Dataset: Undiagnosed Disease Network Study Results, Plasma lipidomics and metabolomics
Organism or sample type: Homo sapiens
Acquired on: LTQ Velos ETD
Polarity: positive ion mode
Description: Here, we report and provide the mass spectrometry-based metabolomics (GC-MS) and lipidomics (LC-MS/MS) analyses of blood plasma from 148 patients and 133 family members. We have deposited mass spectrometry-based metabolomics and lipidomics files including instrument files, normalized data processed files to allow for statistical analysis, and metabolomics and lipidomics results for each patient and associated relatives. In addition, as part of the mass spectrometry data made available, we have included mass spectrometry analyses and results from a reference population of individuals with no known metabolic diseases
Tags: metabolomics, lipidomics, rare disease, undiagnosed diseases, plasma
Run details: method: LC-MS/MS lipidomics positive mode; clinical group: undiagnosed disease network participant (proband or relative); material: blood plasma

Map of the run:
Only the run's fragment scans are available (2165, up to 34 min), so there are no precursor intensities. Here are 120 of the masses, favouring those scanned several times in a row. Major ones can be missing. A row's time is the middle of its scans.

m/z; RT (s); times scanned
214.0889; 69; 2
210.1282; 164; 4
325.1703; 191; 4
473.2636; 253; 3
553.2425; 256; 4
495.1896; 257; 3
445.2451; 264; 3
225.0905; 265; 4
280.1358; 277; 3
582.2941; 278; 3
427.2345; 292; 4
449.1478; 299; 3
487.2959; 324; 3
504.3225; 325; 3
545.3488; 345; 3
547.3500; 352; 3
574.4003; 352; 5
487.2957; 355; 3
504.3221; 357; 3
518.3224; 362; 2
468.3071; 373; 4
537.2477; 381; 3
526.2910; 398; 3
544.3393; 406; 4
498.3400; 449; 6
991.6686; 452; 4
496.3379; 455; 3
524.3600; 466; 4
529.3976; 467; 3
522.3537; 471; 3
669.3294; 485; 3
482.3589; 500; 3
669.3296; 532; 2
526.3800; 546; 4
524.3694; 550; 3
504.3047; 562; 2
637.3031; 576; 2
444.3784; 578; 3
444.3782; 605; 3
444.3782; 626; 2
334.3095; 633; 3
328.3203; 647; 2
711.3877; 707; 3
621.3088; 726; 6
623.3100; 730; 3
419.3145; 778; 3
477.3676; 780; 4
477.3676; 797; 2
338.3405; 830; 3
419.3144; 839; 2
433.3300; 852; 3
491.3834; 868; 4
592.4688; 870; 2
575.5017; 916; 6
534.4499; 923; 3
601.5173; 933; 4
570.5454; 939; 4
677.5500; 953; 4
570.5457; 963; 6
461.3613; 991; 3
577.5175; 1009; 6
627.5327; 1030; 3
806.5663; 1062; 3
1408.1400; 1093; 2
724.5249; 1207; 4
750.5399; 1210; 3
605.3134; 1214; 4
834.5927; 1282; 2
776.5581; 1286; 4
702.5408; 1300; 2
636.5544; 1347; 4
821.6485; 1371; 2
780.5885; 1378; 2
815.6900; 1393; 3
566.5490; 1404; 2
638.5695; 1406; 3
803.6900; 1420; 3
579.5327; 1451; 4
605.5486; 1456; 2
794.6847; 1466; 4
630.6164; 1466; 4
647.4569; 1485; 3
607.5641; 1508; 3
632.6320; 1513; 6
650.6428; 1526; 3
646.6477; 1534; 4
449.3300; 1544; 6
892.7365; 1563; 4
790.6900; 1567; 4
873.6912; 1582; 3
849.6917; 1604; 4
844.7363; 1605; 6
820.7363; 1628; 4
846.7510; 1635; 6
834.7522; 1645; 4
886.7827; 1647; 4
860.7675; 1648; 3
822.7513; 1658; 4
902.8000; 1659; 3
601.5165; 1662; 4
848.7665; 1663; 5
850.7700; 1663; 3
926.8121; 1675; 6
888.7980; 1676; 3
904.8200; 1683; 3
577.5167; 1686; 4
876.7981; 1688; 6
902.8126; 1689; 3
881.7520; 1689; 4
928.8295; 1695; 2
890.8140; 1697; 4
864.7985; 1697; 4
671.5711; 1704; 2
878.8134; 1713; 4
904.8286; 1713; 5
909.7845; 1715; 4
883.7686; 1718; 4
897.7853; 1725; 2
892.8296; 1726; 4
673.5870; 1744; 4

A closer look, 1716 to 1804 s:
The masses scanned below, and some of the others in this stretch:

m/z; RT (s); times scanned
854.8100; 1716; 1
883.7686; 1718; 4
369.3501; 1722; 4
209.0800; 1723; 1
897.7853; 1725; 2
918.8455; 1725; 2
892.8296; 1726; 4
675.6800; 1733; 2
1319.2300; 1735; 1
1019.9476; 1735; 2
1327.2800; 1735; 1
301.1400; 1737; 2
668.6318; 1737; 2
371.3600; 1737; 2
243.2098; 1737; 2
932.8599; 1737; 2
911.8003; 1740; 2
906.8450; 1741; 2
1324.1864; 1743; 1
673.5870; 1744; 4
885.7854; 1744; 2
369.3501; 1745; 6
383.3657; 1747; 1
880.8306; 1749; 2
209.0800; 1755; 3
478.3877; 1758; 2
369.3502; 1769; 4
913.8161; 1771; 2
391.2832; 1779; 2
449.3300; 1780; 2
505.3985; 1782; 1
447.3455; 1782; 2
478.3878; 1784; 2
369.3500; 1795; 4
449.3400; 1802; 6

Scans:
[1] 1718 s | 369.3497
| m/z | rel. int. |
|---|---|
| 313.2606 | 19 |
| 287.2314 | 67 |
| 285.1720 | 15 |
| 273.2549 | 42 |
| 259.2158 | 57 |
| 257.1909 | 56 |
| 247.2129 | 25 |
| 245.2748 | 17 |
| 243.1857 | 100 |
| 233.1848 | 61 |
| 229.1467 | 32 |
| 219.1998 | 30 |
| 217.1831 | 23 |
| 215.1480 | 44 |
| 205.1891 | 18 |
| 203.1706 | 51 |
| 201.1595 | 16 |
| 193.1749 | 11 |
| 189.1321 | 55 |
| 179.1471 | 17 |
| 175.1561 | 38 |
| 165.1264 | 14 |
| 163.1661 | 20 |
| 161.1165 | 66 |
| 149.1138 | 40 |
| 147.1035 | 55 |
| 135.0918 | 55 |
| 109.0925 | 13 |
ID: Tentative composition C27H45+. A better scan would help confirm this. Much of the strong signal is not assigned to this ion.

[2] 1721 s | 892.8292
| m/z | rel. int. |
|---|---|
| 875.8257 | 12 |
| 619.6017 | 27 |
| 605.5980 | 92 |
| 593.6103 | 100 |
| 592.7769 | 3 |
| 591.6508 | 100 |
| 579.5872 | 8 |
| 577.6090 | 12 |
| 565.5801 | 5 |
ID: The ion is C56H110NO6+. A better scan would help confirm this.

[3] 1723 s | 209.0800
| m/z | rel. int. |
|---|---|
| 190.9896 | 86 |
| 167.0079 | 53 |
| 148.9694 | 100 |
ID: Tentative composition C11H13O4+. A better scan would help confirm this. Much of the strong signal is not assigned to this ion.

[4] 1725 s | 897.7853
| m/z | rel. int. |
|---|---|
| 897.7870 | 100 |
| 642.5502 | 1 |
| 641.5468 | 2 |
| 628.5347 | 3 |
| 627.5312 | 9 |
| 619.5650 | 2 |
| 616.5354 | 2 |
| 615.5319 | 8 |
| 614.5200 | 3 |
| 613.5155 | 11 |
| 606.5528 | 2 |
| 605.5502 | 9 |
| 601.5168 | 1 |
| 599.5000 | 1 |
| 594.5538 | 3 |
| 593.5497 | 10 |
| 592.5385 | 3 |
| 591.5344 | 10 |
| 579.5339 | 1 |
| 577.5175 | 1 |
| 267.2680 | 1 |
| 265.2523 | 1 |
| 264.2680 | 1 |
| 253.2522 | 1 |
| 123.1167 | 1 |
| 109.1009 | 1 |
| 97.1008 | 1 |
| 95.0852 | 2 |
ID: C56H106NaO6+; most likely C56H106O6 as [M+Na]+. No structure assigned. (p = 0.82). Class: Glycerolipids.
Fragment ions: 95.0852 C7H11+ | 97.1008 C7H13+ | 109.1009 C8H13+ | 123.1167 C9H15+ | 253.2522 C17H33O+ | 265.2523 C18H33O+ | 267.2680 C18H35O+ | 577.5175 C37H69O4+ | 579.5339 C37H71O4+ | 591.5344 C38H71O4+ | 593.5497 C38H73O4+ | 599.5000 C37H68NaO4+ | 605.5502 C39H73O4+ | 613.5155 C38H70NaO4+ | 619.5650 C40H75O4+ | 627.5312 C39H72NaO4+ | 641.5468 C40H74NaO4+ | 897.7870 precursor

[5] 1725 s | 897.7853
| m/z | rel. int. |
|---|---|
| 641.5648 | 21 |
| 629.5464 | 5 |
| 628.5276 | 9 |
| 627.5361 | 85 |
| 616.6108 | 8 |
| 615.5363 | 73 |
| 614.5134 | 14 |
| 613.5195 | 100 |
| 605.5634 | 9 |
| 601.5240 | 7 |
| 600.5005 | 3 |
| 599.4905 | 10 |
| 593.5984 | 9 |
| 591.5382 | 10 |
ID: Tentative composition C56H106NaO6+. A better scan would help confirm this.

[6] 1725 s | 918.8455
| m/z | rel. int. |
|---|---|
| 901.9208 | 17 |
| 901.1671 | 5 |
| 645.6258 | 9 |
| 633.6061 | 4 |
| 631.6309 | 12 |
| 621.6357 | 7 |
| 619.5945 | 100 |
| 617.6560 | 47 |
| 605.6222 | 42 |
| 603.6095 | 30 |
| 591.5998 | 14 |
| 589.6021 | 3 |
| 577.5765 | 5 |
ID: Tentative composition C58H112NO6+.

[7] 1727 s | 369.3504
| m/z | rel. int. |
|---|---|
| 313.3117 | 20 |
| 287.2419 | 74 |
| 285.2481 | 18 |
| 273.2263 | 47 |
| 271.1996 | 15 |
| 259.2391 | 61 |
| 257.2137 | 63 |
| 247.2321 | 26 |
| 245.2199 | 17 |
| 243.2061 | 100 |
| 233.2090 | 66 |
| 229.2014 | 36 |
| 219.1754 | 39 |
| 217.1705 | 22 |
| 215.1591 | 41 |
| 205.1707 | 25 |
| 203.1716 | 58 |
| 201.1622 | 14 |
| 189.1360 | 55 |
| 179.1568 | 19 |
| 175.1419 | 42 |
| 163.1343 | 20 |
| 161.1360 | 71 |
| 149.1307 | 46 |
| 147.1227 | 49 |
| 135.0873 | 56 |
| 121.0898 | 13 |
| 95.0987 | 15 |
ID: Tentative composition C27H45+. A better scan would help confirm this. Much of the strong signal is not assigned to this ion.

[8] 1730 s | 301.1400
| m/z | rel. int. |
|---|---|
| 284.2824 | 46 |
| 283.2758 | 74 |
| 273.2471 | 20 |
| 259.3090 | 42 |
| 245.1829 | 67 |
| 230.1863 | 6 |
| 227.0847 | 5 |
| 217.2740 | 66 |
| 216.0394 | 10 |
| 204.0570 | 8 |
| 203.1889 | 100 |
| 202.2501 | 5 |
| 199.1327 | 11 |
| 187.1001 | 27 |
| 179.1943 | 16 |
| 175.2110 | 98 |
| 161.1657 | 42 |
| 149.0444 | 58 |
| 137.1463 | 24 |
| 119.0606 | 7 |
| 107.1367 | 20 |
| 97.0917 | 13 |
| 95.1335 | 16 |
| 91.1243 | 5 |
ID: The ion is C16H22NaO4+. A better scan would help confirm this.

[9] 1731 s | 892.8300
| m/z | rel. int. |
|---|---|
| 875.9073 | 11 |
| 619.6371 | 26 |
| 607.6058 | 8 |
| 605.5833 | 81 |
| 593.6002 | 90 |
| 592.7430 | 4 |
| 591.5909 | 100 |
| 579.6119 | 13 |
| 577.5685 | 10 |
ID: Elutes with scan 4, and together they fit one molecule, C56H106O6, as [M+Na]+ there and [M+NH4]+ here. That would make the ion C56H110NO6+.

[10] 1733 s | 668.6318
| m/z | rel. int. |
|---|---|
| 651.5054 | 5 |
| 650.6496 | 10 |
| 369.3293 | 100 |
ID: The ion is C45H82NO2+. A better scan would help confirm this. Much of the strong signal is not assigned to this ion.

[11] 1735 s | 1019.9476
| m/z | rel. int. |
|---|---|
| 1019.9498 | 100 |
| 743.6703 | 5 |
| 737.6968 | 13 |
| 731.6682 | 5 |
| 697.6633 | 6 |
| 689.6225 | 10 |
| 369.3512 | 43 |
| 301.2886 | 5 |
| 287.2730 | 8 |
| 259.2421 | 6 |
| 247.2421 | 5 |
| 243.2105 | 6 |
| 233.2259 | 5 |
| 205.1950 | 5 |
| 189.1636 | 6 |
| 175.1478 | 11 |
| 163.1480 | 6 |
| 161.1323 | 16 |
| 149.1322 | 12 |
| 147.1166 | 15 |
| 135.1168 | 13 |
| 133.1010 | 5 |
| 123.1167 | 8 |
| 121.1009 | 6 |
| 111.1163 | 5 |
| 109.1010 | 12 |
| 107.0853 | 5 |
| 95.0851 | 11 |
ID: C72H123O2+; most likely C72H122O2 as [M+H]+. No structure assigned. A better scan would help confirm this. (p = 0.71).
Fragment ions: 95.0851 C7H11+ | 107.0853 C8H11+ | 109.1010 C8H13+ | 111.1163 C8H15+ | 121.1009 C9H13+ | 123.1167 C9H15+ | 133.1010 C10H13+ | 135.1168 C10H15+ | 147.1166 C11H15+ | 149.1322 C11H17+ | 161.1323 C12H17+ | 163.1480 C12H19+ | 175.1478 C13H19+ | 189.1636 C14H21+ | 205.1950 C15H25+ | 233.2259 C17H29+ | 243.2105 C18H27+ | 247.2421 C18H31+ | 259.2421 C19H31+ | 287.2730 C21H35+ | 301.2886 C22H37+ | 369.3512 C27H45+ | 689.6225 C48H81O2+ | 697.6633 C51H85+ | 731.6682 C51H87O2+ | 737.6968 C54H89+ | 743.6703 C52H87O2+ | 1019.9498 precursor
Structure candidates for C72H122O2 [M+H]+, most likely first: CC(C)CCCC(C)C1CCC2C3CC=C4CC(CCCCCCCCC=CCCCCCCCC(=O)OC5CCC6(C)C(=CCC7C6CCC6(C)C(C(C)CCCC(C)C)CCC76)C5)CCC4(C)C3CCC12C: 0.25 | not listed: 0.75

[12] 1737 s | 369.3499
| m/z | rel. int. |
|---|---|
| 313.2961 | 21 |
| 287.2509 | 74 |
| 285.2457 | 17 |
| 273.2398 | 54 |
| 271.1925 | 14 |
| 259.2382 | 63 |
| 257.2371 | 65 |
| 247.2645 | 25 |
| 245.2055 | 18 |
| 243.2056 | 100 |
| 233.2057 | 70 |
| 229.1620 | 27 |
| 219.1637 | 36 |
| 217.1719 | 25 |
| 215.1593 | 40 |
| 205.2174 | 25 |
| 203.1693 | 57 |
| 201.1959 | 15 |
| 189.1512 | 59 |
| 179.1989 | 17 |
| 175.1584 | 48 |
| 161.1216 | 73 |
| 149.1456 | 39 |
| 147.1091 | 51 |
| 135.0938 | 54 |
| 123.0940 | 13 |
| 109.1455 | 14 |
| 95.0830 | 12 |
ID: The ion is C27H45+. A better scan would help confirm this. Much of the strong signal is not assigned to this ion.

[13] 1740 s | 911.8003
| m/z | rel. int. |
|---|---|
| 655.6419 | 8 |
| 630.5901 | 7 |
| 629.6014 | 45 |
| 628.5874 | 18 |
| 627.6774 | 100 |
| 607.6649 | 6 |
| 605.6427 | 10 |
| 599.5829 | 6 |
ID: C57H108NaO6+; most likely C57H108O6 as [M+Na]+. No structure assigned. (p = 0.81) Class: Glycerolipids. A better scan would help confirm this.

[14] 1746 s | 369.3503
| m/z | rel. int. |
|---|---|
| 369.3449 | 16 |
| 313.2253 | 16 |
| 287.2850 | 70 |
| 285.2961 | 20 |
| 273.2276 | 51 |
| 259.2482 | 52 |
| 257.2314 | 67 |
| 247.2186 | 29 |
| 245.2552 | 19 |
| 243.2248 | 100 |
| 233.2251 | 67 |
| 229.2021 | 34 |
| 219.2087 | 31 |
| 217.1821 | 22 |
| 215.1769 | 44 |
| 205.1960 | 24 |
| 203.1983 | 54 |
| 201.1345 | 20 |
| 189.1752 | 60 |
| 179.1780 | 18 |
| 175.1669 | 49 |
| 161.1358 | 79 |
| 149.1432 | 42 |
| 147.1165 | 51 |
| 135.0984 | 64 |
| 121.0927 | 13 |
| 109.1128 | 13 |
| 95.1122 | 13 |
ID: Tentative composition C27H45+. A better scan would help confirm this. Much of the strong signal is not assigned to this ion.

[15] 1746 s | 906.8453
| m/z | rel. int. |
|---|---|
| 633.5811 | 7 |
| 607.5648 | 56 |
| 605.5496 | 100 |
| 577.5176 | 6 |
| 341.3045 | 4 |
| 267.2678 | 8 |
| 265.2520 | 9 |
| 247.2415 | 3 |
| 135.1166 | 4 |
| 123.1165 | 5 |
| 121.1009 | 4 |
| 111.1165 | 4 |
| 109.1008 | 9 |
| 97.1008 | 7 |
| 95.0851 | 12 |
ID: Appears at about the same time as scan 13, and the two masses fit one molecule, C57H108O6, as [M+Na]+ there and [M+NH4]+ here. Lipid: TG 54:1 (C57H108O6, [M+NH4]+). Sum composition; the individual chains are not resolved.
Fragment ions: 95.0851 C7H11+ | 97.1008 C7H13+ | 109.1008 C8H13+ | 111.1165 C8H15+ | 123.1165 C9H15+ | 265.2520 C18H33O+ | 267.2678 C18H35O+ | 341.3045 C21H41O3+ | 577.5176 C37H69O4+ | 605.5496 C39H73O4+ | 607.5648 C39H75O4+ | 633.5811 C41H77O4+

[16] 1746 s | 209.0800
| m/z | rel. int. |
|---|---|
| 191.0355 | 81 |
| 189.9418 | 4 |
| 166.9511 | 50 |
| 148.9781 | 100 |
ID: The ion is C11H13O4+. A better scan would help confirm this. Much of the strong signal is not assigned to this ion.

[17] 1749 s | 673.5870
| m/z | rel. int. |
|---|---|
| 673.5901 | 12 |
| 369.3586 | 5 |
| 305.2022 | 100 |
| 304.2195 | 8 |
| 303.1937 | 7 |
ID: The ion is C45H78NaO2+. A better scan would help confirm this. Much of the strong signal is not assigned to this ion.

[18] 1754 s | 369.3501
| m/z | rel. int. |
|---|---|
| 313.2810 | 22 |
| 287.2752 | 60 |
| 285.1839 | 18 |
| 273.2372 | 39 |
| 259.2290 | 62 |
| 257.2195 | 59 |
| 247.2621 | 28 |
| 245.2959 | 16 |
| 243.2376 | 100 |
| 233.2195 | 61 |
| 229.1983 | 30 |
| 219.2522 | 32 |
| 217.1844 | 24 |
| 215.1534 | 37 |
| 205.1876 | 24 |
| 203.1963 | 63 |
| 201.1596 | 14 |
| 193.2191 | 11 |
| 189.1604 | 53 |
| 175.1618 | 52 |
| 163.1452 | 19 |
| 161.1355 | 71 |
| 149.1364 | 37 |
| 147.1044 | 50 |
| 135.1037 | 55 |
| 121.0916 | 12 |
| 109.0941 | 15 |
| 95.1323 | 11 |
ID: Tentative composition C27H45+. A better scan would help confirm this. Much of the strong signal is not assigned to this ion.

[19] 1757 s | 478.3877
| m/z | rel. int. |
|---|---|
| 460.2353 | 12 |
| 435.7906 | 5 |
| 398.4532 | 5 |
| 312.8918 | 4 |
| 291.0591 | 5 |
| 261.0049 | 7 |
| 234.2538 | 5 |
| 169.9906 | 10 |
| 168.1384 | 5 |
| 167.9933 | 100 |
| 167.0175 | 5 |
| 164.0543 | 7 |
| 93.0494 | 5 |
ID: Tentative composition C29H52NO4+. A better scan would help confirm this. Much of the strong signal is not assigned to this ion.

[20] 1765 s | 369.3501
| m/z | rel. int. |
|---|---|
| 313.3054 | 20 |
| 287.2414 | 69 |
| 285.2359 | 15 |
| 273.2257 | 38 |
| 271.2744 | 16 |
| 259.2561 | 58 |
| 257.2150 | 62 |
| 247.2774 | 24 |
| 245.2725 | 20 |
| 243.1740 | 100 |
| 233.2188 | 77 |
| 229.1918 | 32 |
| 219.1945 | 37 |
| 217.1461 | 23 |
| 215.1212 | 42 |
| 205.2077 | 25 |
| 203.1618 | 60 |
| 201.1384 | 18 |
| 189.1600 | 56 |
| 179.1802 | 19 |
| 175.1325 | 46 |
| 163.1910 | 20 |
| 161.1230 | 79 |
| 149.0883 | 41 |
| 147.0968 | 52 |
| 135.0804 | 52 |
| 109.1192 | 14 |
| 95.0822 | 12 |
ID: Tentative composition C27H45+. A better scan would help confirm this. Much of the strong signal is not assigned to this ion.

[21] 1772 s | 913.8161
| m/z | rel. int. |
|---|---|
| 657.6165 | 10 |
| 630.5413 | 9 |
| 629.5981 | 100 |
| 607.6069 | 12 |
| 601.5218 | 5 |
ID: The ion is C57H110NaO6+. A better scan would help confirm this.

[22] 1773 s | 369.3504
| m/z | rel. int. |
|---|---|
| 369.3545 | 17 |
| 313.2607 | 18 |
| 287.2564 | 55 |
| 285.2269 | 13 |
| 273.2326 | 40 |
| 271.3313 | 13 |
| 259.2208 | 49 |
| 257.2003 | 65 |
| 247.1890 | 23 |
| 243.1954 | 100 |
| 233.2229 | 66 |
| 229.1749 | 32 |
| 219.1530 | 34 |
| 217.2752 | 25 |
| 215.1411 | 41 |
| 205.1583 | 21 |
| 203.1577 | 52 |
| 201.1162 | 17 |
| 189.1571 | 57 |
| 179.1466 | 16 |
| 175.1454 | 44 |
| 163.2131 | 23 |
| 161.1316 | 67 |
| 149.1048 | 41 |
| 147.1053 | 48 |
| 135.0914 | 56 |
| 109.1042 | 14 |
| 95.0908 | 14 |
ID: Tentative composition C27H45+. A better scan would help confirm this. Much of the strong signal is not assigned to this ion.

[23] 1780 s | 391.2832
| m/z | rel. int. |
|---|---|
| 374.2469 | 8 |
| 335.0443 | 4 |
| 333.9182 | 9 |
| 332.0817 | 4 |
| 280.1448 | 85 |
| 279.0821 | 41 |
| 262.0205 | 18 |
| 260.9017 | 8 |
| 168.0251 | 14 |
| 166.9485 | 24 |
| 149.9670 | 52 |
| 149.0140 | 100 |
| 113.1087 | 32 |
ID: Tentative composition C24H39O4+. A better scan would help confirm this. Much of the strong signal is not assigned to this ion.

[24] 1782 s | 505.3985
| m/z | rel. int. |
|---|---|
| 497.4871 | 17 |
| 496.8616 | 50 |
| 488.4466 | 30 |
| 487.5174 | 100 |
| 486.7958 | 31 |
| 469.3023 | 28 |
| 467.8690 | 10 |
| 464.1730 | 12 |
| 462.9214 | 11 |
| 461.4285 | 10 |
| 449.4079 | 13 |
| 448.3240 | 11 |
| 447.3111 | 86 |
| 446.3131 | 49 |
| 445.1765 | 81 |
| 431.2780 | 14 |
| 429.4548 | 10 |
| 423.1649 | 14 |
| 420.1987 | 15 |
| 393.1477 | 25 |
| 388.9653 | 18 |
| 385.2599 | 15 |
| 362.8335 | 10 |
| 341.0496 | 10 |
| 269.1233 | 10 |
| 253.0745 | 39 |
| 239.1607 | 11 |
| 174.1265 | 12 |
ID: Tentative composition C30H53N2O4+. A better scan would help confirm this.

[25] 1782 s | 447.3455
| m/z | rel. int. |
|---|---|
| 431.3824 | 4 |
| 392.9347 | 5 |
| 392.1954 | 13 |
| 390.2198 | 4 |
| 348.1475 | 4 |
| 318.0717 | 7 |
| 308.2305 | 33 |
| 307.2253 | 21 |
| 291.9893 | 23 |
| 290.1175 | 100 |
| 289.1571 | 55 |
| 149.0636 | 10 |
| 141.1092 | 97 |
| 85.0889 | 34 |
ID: Tentative composition C28H47O4+. Much of the strong signal is not assigned to this ion.

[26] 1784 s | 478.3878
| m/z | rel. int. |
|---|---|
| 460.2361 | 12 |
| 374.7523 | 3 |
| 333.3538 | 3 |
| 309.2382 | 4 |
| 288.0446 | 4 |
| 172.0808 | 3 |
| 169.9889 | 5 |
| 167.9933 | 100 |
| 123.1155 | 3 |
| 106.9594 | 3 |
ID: Tentative composition C29H52NO4+. A better scan would help confirm this. Much of the strong signal is not assigned to this ion.

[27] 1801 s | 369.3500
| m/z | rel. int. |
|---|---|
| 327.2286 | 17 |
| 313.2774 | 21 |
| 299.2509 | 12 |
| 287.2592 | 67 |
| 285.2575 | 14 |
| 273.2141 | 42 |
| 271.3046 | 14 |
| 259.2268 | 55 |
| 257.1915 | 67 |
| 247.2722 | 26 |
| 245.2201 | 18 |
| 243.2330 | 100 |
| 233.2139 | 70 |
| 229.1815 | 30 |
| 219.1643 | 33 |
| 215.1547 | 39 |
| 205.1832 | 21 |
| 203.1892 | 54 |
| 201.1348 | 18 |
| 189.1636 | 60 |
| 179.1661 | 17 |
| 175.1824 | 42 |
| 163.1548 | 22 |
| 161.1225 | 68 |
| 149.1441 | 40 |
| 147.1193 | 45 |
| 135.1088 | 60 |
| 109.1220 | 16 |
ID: Tentative composition C27H45+. A better scan would help confirm this. Much of the strong signal is not assigned to this ion.

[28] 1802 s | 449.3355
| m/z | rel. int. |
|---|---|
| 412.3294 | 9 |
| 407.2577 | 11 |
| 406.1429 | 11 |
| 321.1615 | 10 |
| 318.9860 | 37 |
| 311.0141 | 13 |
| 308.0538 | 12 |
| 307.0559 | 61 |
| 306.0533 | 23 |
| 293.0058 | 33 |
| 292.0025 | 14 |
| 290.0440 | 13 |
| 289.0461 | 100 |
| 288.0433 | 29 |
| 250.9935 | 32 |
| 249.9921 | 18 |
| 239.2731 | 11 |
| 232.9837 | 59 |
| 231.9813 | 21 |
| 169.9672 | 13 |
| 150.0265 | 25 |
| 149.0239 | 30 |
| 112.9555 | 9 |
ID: Tentative composition C26H45N2O4+. A better scan would help confirm this. Much of the strong signal is not assigned to this ion.

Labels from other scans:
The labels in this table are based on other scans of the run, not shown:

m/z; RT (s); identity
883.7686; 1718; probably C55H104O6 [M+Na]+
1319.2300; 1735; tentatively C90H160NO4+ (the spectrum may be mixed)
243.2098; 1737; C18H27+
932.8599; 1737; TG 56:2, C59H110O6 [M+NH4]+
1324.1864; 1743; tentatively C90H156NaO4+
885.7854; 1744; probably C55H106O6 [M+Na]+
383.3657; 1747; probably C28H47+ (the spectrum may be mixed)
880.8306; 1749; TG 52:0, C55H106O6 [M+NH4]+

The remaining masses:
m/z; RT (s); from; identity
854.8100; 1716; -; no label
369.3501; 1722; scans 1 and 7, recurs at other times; tentatively C27H45+ (the spectrum may be mixed) (perhaps background, or a peak's tail)
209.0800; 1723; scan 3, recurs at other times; tentatively C11H13O4+ (the spectrum may be mixed) (perhaps background, or a peak's tail)
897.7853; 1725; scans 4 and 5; probably C56H106O6 [M+Na]+
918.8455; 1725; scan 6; tentatively C58H112NO6+
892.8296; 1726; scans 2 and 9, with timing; probably [M+NH4]+ of the molecule that gives 897.7853 (C56H106O6)
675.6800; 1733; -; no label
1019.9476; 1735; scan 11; probably C72H122O2 [M+H]+
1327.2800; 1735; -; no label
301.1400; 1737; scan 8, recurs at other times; probably C16H22NaO4+ (perhaps background, or a peak's tail)
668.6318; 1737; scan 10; probably C45H82NO2+ (the spectrum may be mixed)
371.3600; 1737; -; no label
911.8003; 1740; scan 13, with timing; probably [M+Na]+ of the molecule that gives 906.8450 (TG 54:1)
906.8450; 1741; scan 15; TG 54:1, C57H108O6 [M+NH4]+
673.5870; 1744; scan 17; probably C45H78NaO2+ (the spectrum may be mixed)
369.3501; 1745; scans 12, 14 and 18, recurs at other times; probably C27H45+ (the spectrum may be mixed) (perhaps background, or a peak's tail)
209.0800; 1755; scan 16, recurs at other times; probably C11H13O4+ (the spectrum may be mixed) (perhaps background, or a peak's tail)
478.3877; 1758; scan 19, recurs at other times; tentatively C29H52NO4+ (the spectrum may be mixed) (perhaps background, or a peak's tail)
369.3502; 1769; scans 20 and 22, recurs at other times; tentatively C27H45+ (the spectrum may be mixed) (perhaps background, or a peak's tail)
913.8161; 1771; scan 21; probably C57H110NaO6+
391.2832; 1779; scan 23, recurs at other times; tentatively C24H39O4+ (the spectrum may be mixed) (perhaps background, or a peak's tail)
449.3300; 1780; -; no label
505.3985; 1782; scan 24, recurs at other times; tentatively C30H53N2O4+ (perhaps background, or a peak's tail)
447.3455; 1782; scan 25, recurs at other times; tentatively C28H47O4+ (the spectrum may be mixed) (perhaps background, or a peak's tail)
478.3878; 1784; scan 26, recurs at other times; tentatively C29H52NO4+ (the spectrum may be mixed) (perhaps background, or a peak's tail)
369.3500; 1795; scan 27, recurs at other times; tentatively C27H45+ (the spectrum may be mixed) (perhaps background, or a peak's tail)
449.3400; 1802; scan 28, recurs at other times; tentatively C26H45N2O4+ (the spectrum may be mixed) (perhaps background, or a peak's tail)

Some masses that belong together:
- At 1725 s, 2 masses probably come from one molecule, C56H106O6: 897.7853 [M+Na]+ and 892.8296 [M+NH4]+.
- At 1741 s, 2 masses probably come from one molecule, TG 54:1 (C57H108O6): 906.8450 [M+NH4]+ and 911.8003 [M+Na]+.